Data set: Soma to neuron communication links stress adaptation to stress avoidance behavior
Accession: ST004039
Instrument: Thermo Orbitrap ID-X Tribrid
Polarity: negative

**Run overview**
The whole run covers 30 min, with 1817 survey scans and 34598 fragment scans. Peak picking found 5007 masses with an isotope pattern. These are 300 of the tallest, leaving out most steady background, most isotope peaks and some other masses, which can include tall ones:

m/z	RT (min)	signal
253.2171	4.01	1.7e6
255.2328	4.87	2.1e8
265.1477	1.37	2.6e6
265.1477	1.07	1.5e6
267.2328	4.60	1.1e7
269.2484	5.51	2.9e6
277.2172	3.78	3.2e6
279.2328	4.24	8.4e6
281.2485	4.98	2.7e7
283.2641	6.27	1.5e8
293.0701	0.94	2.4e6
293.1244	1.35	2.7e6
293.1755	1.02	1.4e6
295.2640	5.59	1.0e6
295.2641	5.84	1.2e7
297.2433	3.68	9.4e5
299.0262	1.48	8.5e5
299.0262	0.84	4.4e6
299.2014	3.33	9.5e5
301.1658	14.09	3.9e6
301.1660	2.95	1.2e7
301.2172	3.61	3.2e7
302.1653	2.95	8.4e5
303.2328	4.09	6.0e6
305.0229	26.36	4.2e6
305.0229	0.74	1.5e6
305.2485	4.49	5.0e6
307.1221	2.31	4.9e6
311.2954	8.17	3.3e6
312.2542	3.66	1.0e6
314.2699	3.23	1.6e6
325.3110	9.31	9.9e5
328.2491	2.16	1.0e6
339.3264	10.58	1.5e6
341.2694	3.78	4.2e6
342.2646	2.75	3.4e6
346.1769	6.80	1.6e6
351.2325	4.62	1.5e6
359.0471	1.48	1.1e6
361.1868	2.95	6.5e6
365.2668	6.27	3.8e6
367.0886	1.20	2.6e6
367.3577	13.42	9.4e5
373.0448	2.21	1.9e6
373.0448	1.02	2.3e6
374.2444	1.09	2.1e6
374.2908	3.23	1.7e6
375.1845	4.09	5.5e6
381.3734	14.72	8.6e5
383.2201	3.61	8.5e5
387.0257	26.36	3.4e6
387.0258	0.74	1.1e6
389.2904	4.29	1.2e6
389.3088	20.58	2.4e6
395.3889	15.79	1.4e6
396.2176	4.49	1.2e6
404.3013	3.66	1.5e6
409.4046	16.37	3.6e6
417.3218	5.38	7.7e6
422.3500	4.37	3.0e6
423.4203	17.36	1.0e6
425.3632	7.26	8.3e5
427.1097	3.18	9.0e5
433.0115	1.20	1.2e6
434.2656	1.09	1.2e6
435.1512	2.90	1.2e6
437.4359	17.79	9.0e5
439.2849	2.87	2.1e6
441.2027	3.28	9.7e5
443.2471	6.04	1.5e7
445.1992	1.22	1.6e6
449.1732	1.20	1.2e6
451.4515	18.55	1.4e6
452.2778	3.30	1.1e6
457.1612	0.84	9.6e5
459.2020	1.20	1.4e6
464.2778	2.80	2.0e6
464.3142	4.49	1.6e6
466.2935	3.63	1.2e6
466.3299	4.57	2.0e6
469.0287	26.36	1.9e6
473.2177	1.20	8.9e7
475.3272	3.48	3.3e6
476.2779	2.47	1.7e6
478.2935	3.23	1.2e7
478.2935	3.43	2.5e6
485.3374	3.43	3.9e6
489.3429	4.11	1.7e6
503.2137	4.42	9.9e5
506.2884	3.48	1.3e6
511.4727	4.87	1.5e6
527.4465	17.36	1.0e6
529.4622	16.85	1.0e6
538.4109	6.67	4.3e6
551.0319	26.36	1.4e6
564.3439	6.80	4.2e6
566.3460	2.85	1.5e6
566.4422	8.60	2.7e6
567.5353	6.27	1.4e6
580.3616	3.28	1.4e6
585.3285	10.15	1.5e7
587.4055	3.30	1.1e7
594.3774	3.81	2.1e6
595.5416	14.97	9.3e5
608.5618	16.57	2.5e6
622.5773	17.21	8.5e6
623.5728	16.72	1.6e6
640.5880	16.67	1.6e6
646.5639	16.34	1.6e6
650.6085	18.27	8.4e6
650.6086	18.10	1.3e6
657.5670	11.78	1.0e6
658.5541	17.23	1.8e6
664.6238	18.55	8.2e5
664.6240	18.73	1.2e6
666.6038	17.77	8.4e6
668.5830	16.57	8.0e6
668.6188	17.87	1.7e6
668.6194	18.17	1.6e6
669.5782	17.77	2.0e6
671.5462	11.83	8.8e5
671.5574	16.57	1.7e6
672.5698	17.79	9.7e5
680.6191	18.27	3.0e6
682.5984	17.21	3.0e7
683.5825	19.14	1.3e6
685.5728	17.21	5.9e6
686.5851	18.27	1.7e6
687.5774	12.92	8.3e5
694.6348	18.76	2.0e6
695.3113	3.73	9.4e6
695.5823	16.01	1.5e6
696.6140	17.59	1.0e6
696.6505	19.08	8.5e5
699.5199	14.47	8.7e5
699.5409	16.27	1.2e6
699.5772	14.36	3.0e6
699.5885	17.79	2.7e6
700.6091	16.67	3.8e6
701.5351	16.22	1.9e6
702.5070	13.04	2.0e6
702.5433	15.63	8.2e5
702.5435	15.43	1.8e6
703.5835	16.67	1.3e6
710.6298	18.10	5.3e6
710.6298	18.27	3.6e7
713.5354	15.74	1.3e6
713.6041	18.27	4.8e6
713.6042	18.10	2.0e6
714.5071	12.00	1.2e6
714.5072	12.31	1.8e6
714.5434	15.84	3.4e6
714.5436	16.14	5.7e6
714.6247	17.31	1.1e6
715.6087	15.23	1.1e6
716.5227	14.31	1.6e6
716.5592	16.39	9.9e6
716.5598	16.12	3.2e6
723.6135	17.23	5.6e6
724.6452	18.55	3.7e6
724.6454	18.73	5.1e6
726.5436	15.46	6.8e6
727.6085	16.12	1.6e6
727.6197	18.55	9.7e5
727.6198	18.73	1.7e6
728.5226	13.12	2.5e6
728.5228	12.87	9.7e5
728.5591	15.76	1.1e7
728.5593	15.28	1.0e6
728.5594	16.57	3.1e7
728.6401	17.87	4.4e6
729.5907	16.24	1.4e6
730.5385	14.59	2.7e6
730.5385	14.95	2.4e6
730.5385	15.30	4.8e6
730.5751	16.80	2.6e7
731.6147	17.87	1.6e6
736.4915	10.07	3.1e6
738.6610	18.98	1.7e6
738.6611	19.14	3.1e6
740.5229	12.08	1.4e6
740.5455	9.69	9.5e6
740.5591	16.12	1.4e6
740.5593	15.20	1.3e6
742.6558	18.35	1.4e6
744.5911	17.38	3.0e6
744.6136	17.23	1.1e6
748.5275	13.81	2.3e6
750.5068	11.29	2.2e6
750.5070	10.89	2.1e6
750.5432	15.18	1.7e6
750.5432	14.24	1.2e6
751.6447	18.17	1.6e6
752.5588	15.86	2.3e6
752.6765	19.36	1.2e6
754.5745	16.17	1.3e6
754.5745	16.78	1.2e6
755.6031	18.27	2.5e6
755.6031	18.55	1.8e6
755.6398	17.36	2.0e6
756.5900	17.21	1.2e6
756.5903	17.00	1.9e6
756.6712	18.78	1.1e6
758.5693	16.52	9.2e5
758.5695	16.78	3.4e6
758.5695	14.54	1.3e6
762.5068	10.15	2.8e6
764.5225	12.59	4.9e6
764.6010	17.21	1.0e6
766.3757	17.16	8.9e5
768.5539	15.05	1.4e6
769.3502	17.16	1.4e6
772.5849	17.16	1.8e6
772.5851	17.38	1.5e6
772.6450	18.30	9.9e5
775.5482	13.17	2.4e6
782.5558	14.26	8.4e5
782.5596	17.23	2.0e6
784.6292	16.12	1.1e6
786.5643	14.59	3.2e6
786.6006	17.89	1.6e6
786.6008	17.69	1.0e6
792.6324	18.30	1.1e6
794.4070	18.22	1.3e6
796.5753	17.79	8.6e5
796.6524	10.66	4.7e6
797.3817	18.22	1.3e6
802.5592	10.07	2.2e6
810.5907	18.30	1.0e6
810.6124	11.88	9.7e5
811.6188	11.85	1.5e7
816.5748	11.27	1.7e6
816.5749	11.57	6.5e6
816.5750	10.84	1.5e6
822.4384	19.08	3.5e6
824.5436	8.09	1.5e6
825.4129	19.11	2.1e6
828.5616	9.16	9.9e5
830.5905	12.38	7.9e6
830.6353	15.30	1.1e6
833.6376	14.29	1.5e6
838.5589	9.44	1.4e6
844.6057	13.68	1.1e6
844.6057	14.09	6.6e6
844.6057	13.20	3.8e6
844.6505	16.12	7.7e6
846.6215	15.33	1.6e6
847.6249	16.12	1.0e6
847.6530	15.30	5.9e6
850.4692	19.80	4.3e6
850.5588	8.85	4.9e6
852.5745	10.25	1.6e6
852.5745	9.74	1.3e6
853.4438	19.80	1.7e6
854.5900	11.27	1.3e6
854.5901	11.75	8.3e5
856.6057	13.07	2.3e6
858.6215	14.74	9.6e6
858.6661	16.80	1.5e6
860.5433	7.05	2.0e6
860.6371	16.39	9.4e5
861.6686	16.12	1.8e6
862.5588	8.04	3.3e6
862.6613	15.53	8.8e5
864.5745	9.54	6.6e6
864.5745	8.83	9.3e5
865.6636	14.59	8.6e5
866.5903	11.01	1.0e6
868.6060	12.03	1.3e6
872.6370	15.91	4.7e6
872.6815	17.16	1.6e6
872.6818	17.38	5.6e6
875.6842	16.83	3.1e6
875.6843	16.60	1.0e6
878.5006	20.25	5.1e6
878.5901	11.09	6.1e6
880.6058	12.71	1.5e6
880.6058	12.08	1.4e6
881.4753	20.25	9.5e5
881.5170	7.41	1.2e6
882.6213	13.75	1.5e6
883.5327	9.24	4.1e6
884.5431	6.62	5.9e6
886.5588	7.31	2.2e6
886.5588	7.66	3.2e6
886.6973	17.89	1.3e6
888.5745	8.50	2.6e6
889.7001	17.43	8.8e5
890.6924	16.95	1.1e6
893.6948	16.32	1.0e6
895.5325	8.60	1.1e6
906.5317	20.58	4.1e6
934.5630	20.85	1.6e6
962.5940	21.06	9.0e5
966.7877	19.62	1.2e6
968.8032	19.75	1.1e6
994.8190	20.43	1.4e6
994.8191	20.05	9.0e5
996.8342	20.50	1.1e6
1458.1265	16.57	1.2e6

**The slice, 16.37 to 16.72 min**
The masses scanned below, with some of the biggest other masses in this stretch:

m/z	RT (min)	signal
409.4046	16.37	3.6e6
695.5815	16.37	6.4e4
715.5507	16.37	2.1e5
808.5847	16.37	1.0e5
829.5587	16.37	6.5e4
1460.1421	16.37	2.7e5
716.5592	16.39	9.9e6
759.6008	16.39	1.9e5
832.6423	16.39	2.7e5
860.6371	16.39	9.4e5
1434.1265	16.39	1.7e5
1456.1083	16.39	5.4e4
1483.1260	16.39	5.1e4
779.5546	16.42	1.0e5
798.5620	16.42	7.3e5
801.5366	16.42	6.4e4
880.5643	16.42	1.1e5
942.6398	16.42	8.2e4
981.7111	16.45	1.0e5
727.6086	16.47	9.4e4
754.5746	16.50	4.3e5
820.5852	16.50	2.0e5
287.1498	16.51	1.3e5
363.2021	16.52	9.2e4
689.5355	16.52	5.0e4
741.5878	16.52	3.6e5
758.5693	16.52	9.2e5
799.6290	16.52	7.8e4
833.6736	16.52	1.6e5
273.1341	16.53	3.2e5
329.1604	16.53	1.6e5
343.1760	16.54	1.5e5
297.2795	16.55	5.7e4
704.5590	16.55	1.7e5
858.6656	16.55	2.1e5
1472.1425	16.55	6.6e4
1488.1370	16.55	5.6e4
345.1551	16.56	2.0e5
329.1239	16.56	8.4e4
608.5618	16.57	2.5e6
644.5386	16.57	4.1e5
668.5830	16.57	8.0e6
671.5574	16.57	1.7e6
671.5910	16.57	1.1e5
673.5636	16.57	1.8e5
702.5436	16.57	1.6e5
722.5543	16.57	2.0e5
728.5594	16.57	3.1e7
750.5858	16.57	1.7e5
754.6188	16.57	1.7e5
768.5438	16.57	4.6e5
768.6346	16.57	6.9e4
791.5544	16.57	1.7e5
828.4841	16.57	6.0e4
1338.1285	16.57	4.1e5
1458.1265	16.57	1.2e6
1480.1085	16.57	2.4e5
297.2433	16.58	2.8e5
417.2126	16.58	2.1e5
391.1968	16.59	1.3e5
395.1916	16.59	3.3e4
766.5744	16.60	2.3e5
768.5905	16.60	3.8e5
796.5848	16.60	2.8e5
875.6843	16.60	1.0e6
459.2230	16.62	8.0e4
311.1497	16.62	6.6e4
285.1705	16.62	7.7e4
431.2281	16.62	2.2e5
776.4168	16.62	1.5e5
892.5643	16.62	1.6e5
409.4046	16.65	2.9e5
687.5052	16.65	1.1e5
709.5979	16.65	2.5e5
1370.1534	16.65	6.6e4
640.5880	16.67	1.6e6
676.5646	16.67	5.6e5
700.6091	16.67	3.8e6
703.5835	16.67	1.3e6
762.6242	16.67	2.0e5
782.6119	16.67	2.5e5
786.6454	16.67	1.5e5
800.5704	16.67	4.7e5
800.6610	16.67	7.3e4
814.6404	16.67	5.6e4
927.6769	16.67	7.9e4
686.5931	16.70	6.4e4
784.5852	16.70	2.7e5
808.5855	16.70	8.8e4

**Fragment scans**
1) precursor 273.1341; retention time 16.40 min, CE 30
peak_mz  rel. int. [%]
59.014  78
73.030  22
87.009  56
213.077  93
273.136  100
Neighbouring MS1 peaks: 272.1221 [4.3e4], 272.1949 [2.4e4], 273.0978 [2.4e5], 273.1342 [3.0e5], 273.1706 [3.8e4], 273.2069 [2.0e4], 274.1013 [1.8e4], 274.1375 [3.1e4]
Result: Composition C13H21O6-; not identified further. Estimated probability 0.99.
Peaks:
- 59.014 C2H3O2-
- 73.030 C3H5O2-
- 87.009 C3H3O3-
- 213.077 C10H13O5-
- 273.136 C13H21O6- (precursor)

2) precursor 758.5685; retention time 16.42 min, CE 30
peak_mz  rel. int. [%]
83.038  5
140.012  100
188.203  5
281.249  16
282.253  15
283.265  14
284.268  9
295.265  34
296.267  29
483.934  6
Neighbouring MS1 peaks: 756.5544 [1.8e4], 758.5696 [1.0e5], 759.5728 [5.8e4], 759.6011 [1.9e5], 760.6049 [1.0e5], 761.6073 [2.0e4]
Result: [M-H]- of PE 18:0_19:1, C42H82NO8P (rule-based lipid annotation). Chain lengths come from the fragments; sn-positions and double-bond positions are open.
Peaks:
- 140.012 C2H7NO4P-
- 281.249 C18H33O2-
- 295.265 C19H35O2-

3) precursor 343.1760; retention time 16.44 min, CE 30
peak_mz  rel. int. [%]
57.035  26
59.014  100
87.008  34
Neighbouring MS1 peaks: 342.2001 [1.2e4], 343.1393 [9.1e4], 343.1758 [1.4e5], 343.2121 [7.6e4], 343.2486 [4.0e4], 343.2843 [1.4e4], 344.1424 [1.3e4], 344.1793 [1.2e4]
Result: Composition C17H27O7-; not identified further. Estimated probability 0.99.
Peaks:
- 57.035 C3H5O-
- 59.014 C2H3O2-
- 87.008 C3H3O3-

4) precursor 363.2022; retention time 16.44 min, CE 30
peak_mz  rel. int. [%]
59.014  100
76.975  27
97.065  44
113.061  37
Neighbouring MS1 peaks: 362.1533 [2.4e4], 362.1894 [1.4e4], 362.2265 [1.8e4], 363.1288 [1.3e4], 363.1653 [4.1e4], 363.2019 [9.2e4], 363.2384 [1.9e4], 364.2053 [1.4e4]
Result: Composition C17H31O8-; not identified further. Estimated probability 0.96.
Peaks:
- 59.014 C2H3O2-
- 97.065 C6H9O-
- 113.061 C6H9O2-

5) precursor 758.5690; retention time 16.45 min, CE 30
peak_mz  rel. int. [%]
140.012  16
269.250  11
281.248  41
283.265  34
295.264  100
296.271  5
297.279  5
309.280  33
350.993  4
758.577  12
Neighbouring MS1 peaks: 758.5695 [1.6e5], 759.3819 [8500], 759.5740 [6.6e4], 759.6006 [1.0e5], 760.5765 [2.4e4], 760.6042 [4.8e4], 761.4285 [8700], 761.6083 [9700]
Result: PE 18:0_19:1, C42H82NO8P, [M-H]-; phosphatidylethanolamine by its class-specific fragments.
Peaks:
- 140.012 C2H7NO4P-
- 281.248 C18H33O2-
- 283.265 C18H35O2-
- 295.264 C19H35O2-
- 297.279 C19H37O2-
- 309.280 C20H37O2-
- 758.577 C42H81NO8P- (precursor)

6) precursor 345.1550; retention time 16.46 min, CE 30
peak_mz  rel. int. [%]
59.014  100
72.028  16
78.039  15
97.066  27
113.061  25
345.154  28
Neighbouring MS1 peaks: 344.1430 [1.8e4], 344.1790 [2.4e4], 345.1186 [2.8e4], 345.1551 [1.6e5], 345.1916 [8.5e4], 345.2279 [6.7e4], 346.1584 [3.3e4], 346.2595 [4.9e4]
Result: Composition C16H25O8-; not identified further. Estimated probability 0.94.
Peaks:
- 59.014 C2H3O2-
- 97.066 C6H9O-
- 113.061 C6H9O2-
- 345.154 C16H25O8- (precursor)

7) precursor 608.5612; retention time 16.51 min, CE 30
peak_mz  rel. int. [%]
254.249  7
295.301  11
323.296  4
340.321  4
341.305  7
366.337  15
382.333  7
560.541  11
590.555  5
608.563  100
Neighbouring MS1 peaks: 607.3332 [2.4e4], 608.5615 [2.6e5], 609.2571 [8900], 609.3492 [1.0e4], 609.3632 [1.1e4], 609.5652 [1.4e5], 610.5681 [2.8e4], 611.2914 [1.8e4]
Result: Composition C38H74NO4-; not identified further. Estimated probability 1.00.
Peaks:
- 254.249 C16H32NO-
- 295.301 C20H39O-
- 323.296 C21H39O2-
- 340.321 C21H42NO2-
- 366.337 C23H44NO2-
- 382.333 C23H44NO3-
- 560.541 C37H70NO2-
- 608.563 C38H74NO4- (precursor)

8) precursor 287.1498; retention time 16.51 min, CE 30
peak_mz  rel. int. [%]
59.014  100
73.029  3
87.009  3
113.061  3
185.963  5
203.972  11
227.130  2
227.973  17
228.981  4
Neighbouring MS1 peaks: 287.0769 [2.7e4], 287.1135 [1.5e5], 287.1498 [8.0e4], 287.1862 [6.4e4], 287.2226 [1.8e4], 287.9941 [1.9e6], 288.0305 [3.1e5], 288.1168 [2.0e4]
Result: Best ion formula, uncertain: C14H23O6-. Estimated probability 0.57. The spectrum may be mixed.
Peaks:
- 59.014 C2H3O2-

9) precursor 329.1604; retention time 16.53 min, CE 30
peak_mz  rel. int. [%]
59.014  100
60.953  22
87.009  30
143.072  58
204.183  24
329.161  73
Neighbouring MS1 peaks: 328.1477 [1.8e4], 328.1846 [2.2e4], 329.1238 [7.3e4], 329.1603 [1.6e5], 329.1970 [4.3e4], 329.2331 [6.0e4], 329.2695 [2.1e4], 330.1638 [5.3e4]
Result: Best ion formula, uncertain: C16H25O7-. This scan alone may not settle the call. Estimated probability 0.89. The spectrum may be mixed.
Peaks:
- 59.014 C2H3O2-
- 87.009 C3H3O3-
- 143.072 C7H11O3-
- 329.161 C16H25O7- (precursor)

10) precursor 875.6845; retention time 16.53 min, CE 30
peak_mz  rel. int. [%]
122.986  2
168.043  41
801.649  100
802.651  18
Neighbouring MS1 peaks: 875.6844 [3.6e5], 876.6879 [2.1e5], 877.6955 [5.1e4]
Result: Probably SM 41:1;O3, C46H93N2O7P, as [M+CH3COO]-. Estimated probability 0.86.
Peaks:
- 168.043 C4H11NO4P-
- 801.649 C45H90N2O7P-

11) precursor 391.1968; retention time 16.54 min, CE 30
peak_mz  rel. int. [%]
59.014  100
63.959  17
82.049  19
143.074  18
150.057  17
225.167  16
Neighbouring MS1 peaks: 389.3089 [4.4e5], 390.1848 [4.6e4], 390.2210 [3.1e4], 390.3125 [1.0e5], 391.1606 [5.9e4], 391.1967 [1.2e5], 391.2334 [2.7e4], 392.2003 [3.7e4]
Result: Best ion formula, uncertain: C18H31O9-. This scan alone may not settle the call. Estimated probability 0.87.
Peaks:
- 59.014 C2H3O2-

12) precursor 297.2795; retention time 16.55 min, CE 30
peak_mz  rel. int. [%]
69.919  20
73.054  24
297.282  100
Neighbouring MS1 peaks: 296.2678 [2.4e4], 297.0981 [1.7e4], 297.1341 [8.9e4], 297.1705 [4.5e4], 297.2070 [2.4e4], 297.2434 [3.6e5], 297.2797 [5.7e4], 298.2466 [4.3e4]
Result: Best ion formula, uncertain: C19H37O2-. Possibly formed in the source. The spectrum may be mixed.

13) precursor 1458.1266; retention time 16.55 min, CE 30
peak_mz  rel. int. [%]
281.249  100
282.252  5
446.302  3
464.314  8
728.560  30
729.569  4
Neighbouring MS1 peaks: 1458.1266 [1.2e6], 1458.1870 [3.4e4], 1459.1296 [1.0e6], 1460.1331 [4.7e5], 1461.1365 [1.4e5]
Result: Composition C82H159N2O14P2-; not identified further. Another ion of the same compound would help confirm this. Estimated probability 0.91.
Peaks:
- 281.249 C18H33O2-
- 464.314 C23H47NO6P-

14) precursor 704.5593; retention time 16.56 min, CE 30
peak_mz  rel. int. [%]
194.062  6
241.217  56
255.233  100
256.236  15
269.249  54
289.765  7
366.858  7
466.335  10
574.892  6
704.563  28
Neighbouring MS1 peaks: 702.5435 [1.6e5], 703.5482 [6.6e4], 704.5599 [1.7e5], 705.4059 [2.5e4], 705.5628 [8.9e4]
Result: Likely formula C39H80NO7P ([M-H]-, ion C39H79NO7P-). Estimated probability 0.96. Likely class: Glycerophospholipids.
Peaks:
- 241.217 C15H29O2-
- 255.233 C16H31O2-
- 269.249 C17H33O2-
- 704.563 C39H79NO7P- (precursor)

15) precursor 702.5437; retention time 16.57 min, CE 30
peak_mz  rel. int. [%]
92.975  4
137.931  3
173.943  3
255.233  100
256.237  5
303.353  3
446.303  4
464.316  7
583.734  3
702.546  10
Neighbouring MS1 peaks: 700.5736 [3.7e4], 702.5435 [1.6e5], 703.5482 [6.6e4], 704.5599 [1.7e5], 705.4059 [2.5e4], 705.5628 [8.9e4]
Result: Likely formula C39H78NO7P ([M-H]-, ion C39H77NO7P-). Estimated probability 0.97. Likely class: Glycerophospholipids.
Peaks:
- 255.233 C16H31O2-
- 464.316 C23H47NO6P-
- 702.546 C39H77NO7P- (precursor)

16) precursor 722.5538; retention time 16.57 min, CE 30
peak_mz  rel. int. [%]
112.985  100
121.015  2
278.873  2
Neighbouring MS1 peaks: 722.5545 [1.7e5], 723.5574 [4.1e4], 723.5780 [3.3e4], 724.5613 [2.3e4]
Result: Elutes with scan 7, and the two masses fit one molecule, C38H75NO4, as [M-H]- there and [M+CF3COO]- here. Probably Cer 38:1;O3, C38H75NO4, as [M+CF3COO]-. Another ion of the same compound would help confirm this. Estimated probability 0.71.
Peaks:
- 112.985 C2F3O2-

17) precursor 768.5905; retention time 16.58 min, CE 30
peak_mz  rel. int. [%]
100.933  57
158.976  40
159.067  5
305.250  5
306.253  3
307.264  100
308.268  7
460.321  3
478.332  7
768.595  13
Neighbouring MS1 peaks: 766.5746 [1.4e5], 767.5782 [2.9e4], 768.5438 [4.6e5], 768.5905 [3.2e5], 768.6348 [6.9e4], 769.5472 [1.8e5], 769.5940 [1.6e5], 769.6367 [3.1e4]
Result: Likely formula C44H84NO7P ([M-H]-, ion C44H83NO7P-). Estimated probability 0.72. The spectrum may be mixed.
Peaks:
- 159.067 C7H11O4-
- 307.264 C20H35O2-
- 768.595 C44H83NO7P- (precursor)

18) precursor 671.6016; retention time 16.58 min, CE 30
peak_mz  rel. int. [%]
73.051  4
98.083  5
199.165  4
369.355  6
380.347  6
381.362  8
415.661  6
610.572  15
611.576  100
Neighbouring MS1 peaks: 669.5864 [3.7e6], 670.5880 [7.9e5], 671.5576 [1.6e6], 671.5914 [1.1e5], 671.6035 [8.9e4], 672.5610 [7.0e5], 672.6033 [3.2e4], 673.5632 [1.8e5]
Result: Composition C40H80NO6-; not identified further. The selected precursor is its M+1 isotope peak. The spectrum may be mixed.

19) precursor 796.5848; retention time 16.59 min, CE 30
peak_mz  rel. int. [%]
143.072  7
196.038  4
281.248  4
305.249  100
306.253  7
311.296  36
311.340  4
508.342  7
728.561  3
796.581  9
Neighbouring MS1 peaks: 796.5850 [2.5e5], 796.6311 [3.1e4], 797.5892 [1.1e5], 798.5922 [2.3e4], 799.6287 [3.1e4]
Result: Fragments are those of a phosphatidylethanolamine. Mass fits PE 20:0_20:3, C45H84NO8P, as [M-H]-.
Peaks:
- 143.072 C7H11O3-
- 196.038 C5H11NO5P-
- 305.249 C20H33O2-
- 311.296 C20H39O2-
- 508.342 C25H51NO7P-
- 796.581 C45H83NO8P- (precursor)

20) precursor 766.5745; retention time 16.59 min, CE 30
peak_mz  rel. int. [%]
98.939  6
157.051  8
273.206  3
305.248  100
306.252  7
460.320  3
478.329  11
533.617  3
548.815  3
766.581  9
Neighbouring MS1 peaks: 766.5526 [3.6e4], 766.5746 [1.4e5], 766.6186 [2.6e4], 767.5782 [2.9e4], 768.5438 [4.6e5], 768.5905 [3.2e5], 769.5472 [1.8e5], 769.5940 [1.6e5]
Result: Likely formula C44H82NO7P ([M-H]-, ion C44H81NO7P-). Estimated probability 0.94. Likely class: Glycerophospholipids.
Peaks:
- 157.051 C7H9O4-
- 305.248 C20H33O2-
- 478.329 C24H49NO6P-
- 766.581 C44H81NO7P- (precursor)

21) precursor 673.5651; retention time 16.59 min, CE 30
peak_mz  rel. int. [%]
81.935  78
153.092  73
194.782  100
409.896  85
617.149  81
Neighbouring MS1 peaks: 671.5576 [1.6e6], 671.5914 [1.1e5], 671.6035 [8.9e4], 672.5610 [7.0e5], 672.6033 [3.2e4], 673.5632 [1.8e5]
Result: Likely inorganic or metal-containing ion. Estimated probability 0.65.

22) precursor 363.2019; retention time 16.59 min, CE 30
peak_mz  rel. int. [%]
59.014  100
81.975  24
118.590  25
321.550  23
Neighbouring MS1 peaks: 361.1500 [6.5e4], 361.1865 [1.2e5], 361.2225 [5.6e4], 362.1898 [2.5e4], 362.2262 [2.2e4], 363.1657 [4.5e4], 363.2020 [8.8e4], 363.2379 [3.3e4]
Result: Composition C17H31O8-; not identified further. This scan alone may not settle the call. Estimated probability 0.94.
Peaks:
- 59.014 C2H3O2-

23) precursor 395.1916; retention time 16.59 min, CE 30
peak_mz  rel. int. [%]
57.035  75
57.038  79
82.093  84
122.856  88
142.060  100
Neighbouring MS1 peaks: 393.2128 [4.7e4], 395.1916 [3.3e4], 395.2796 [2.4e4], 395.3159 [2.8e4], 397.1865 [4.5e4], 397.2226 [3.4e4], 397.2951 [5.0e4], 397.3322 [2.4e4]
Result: Best ion formula, uncertain: C17H31O10-. Another ion of the same compound would help confirm this. Some main peaks are unassigned, so the spectrum may be mixed. The spectrum may be mixed.

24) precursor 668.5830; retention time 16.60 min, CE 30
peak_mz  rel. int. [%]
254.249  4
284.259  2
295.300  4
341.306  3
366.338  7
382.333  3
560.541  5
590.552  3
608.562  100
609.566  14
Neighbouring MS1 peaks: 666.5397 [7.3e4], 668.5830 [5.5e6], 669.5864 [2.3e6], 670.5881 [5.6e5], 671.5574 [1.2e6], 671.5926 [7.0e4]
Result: Composition C40H78NO6-; not identified further. Estimated probability 1.00.
Peaks:
- 366.338 C23H44NO2-
- 560.541 C37H70NO2-
- 608.562 C38H74NO4-

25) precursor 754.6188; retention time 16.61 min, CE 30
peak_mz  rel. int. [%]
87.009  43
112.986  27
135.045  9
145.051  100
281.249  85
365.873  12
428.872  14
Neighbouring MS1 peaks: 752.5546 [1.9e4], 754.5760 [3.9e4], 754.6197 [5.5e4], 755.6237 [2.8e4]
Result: No confident formula. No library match.

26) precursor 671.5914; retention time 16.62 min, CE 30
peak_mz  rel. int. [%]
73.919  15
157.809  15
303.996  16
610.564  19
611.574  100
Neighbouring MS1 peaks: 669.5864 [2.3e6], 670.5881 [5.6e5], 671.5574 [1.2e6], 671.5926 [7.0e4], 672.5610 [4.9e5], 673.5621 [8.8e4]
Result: Likely inorganic or metal-containing ion. Estimated probability 0.65. The spectrum may be mixed.

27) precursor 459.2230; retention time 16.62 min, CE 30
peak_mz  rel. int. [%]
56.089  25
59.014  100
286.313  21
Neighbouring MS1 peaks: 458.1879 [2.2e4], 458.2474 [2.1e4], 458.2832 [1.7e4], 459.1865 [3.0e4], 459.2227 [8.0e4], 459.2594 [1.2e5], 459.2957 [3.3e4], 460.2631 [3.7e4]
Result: Best ion formula, uncertain: C22H35O10-. This scan alone may not settle the call. Estimated probability 0.75. The spectrum may be mixed.
Peaks:
- 59.014 C2H3O2-

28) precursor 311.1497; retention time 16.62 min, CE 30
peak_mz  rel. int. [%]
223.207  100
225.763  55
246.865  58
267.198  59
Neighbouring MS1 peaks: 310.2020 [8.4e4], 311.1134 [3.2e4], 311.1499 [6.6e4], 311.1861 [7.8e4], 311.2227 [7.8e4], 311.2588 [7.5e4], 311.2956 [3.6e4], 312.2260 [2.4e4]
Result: Best ion formula, uncertain: C16H23O6-. Another ion of the same compound would help confirm this. The spectrum may be mixed.

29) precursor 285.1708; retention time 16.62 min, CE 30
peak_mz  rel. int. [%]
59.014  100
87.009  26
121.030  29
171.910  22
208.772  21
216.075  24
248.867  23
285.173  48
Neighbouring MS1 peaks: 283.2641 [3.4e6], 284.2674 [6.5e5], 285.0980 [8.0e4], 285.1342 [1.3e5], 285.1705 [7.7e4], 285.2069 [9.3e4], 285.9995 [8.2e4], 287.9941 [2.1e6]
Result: Best ion formula, uncertain: C15H25O5-. Estimated probability 0.57. The spectrum may be mixed.
Peaks:
- 59.014 C2H3O2-
- 87.009 C3H3O3-
- 121.030 C7H5O2-
- 285.173 C15H25O5- (precursor)

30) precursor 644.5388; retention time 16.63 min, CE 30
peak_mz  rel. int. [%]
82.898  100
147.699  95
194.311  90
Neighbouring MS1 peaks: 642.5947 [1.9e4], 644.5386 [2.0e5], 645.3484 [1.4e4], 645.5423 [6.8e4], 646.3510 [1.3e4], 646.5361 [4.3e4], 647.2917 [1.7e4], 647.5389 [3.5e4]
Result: Elutes with scan 16, and the two masses fit one molecule, C38H75NO4, as [M+CF3COO]- there and [M+Cl]- here. That would make the ion C38H75ClNO4-.

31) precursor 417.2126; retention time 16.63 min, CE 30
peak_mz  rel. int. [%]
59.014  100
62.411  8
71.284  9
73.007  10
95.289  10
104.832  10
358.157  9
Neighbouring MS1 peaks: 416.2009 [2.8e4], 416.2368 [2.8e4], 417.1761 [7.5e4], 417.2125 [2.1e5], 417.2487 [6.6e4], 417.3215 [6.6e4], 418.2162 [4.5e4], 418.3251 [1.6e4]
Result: Composition C20H33O9-; not identified further. This scan alone may not settle the call. Estimated probability 0.95.
Peaks:
- 59.014 C2H3O2-

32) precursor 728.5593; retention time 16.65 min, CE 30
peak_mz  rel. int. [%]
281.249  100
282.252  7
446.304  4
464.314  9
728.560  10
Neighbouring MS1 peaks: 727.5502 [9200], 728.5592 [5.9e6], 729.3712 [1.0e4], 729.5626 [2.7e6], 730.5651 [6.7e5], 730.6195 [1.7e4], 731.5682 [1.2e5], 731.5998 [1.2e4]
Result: Likely formula C41H80NO7P ([M-H]-, ion C41H79NO7P-). Estimated probability 0.99. Likely class: Glycerophospholipids.
Peaks:
- 281.249 C18H33O2-
- 464.314 C23H47NO6P-
- 728.560 C41H79NO7P- (precursor)

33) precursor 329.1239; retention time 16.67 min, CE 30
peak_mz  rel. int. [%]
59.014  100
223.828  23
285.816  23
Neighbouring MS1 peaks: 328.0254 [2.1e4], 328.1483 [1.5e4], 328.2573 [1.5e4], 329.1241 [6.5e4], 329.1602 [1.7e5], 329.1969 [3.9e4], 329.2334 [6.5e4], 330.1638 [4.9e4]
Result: Best ion formula, uncertain: C15H21O8-. Estimated probability 0.74. The spectrum may be mixed.
Peaks:
- 59.014 C2H3O2-

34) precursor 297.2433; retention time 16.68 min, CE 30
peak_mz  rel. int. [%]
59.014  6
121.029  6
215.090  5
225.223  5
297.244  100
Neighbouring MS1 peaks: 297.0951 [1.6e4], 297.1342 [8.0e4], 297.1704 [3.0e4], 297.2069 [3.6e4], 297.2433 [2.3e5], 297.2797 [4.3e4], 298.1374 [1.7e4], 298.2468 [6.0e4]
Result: Composition C18H33O3-; not identified further. The spectrum may be mixed.

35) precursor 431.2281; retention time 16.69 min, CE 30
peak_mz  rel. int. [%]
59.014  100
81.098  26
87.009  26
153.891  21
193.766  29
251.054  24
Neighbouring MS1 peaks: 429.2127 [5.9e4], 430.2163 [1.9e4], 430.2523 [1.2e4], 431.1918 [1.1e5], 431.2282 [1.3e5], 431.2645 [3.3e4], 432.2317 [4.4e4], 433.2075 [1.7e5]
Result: Composition C21H35O9-; not identified further. This scan alone may not settle the call. Estimated probability 0.95. The spectrum may be mixed.
Peaks:
- 59.014 C2H3O2-
- 87.009 C3H3O3-

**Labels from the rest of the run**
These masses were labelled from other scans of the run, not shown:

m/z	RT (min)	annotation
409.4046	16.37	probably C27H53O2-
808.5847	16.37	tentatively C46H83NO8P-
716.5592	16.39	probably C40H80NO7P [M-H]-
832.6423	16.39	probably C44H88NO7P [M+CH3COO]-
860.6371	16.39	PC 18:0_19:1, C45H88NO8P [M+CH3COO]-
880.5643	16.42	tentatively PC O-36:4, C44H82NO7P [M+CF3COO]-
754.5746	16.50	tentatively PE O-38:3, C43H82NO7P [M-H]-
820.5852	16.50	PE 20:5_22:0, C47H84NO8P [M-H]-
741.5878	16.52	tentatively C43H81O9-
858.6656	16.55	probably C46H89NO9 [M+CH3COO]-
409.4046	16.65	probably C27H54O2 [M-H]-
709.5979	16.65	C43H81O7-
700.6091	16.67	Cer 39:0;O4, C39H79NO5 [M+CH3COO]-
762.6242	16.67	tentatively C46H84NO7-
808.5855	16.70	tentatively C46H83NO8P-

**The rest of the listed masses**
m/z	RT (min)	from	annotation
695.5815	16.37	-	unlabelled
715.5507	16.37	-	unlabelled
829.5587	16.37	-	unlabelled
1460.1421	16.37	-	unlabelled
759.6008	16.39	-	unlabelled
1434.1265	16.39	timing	probably [2M-H]- of the molecule that gives 716.5592 (C40H80NO7P)
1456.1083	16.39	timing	probably [2M+Na-2H]- of the molecule that gives 716.5592 (C40H80NO7P)
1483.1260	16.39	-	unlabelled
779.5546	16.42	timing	probably [M+NO3]- of the molecule that gives 716.5592 (C40H80NO7P)
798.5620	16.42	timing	probably [M-H+CH3COONa]- of the molecule that gives 716.5592 (C40H80NO7P)
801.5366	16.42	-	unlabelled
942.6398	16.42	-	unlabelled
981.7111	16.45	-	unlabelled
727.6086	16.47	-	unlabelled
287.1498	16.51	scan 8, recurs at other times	tentatively C14H23O6- (the spectrum may be mixed) (perhaps background, or a peak's tail)
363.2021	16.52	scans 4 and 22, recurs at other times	C17H31O8- (perhaps background, or a peak's tail)
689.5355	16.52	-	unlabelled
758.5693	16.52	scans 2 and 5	PE 18:0_19:1, C42H82NO8P [M-H]-
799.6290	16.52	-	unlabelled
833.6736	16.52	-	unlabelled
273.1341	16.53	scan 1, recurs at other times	C13H21O6- (perhaps background, or a peak's tail)
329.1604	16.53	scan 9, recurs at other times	tentatively C16H25O7- (the spectrum may be mixed) (perhaps background, or a peak's tail)
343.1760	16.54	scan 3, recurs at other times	C17H27O7- (perhaps background, or a peak's tail)
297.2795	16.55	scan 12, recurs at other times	tentatively C19H37O2- (the spectrum may be mixed) (perhaps background, or a peak's tail)
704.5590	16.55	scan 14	probably C39H80NO7P [M-H]-
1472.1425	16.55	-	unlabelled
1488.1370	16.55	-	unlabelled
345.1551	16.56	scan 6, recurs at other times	C16H25O8- (perhaps background, or a peak's tail)
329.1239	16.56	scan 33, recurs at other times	tentatively C15H21O8- (the spectrum may be mixed) (perhaps background, or a peak's tail)
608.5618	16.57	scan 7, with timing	probably [M-H]- of the molecule that gives 722.5543 (likely Cer 38:1;O3)
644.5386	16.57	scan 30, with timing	probably [M+Cl]- of the molecule that gives 722.5543 (likely Cer 38:1;O3)
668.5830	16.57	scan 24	C40H78NO6-
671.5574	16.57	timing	probably [M+NO3]- of the molecule that gives 722.5543 (likely Cer 38:1;O3)
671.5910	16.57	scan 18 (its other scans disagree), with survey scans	probably an isotope peak of 668.5830
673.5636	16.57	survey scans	probably an isotope peak of 671.5574
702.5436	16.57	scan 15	probably C39H78NO7P [M-H]-
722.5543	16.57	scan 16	likely Cer 38:1;O3, C38H75NO4 [M+CF3COO]-
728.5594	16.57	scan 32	probably C41H80NO7P [M-H]-
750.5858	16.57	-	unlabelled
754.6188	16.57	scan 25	unlabelled
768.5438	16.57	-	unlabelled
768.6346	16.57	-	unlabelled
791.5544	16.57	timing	probably [M+NO3]- of the molecule that gives 728.5594 (C41H80NO7P)
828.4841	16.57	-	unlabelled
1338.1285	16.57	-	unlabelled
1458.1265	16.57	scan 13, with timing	probably [2M-H]- of the molecule that gives 728.5594 (C41H80NO7P)
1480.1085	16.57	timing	probably [2M+Na-2H]- of the molecule that gives 728.5594 (C41H80NO7P)
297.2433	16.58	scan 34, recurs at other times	probably C18H33O3- (the spectrum may be mixed) (perhaps background, or a peak's tail)
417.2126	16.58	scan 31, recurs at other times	probably C20H33O9- (perhaps background, or a peak's tail)
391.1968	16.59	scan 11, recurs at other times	tentatively C18H31O9- (perhaps background, or a peak's tail)
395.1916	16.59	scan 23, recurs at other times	tentatively C17H31O10- (the spectrum may be mixed) (perhaps background, or a peak's tail)
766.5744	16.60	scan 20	probably C44H82NO7P [M-H]-
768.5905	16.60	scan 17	probably C44H84NO7P [M-H]- (the spectrum may be mixed)
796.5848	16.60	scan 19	PE 20:0_20:3, C45H84NO8P [M-H]-
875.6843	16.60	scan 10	likely SM 41:1;O3, C46H93N2O7P [M+CH3COO]-
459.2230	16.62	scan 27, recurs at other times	tentatively C22H35O10- (the spectrum may be mixed) (perhaps background, or a peak's tail)
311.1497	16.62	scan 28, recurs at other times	tentatively C16H23O6- (the spectrum may be mixed) (perhaps background, or a peak's tail)
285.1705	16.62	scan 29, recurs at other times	tentatively C15H25O5- (the spectrum may be mixed) (perhaps background, or a peak's tail)
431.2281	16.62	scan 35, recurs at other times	probably C21H35O9- (the spectrum may be mixed) (perhaps background, or a peak's tail)
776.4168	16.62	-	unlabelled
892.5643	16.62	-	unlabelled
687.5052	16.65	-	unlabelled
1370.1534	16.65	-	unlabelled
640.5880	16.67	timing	probably [M-H]- of the molecule that gives 700.6091 (Cer 39:0;O4)
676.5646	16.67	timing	probably [M+Cl]- of the molecule that gives 700.6091 (Cer 39:0;O4)
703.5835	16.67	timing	probably [M+NO3]- of the molecule that gives 700.6091 (Cer 39:0;O4)
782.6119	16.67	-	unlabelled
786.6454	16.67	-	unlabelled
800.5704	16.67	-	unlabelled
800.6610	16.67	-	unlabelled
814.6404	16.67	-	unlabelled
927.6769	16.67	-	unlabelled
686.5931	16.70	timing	probably [M+HCOO]- of the molecule that gives 700.6091 (Cer 39:0;O4)
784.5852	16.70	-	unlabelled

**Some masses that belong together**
- At 16.39 min, 5 masses probably come from one molecule, C40H80NO7P: 716.5592 [M-H]-, 779.5546 [M+NO3]-, 798.5620 [M-H+CH3COONa]-, 1434.1265 [2M-H]- and 1456.1083 [2M+Na-2H]-.
- At 16.57 min, 4 masses probably come from one molecule, likely Cer 38:1;O3 (C38H75NO4): 722.5543 [M+CF3COO]-, 608.5618 [M-H]-, 644.5386 [M+Cl]- and 671.5574 [M+NO3]-.
- At 16.57 min, 4 masses probably come from one molecule, C41H80NO7P: 728.5594 [M-H]-, 791.5544 [M+NO3]-, 1458.1265 [2M-H]- and 1480.1085 [2M+Na-2H]-.
- At 16.67 min, 5 masses probably come from one molecule, Cer 39:0;O4 (C39H79NO5): 700.6091 [M+CH3COO]-, 640.5880 [M-H]-, 686.5931 [M+HCOO]-, 676.5646 [M+Cl]- and 703.5835 [M+NO3]-.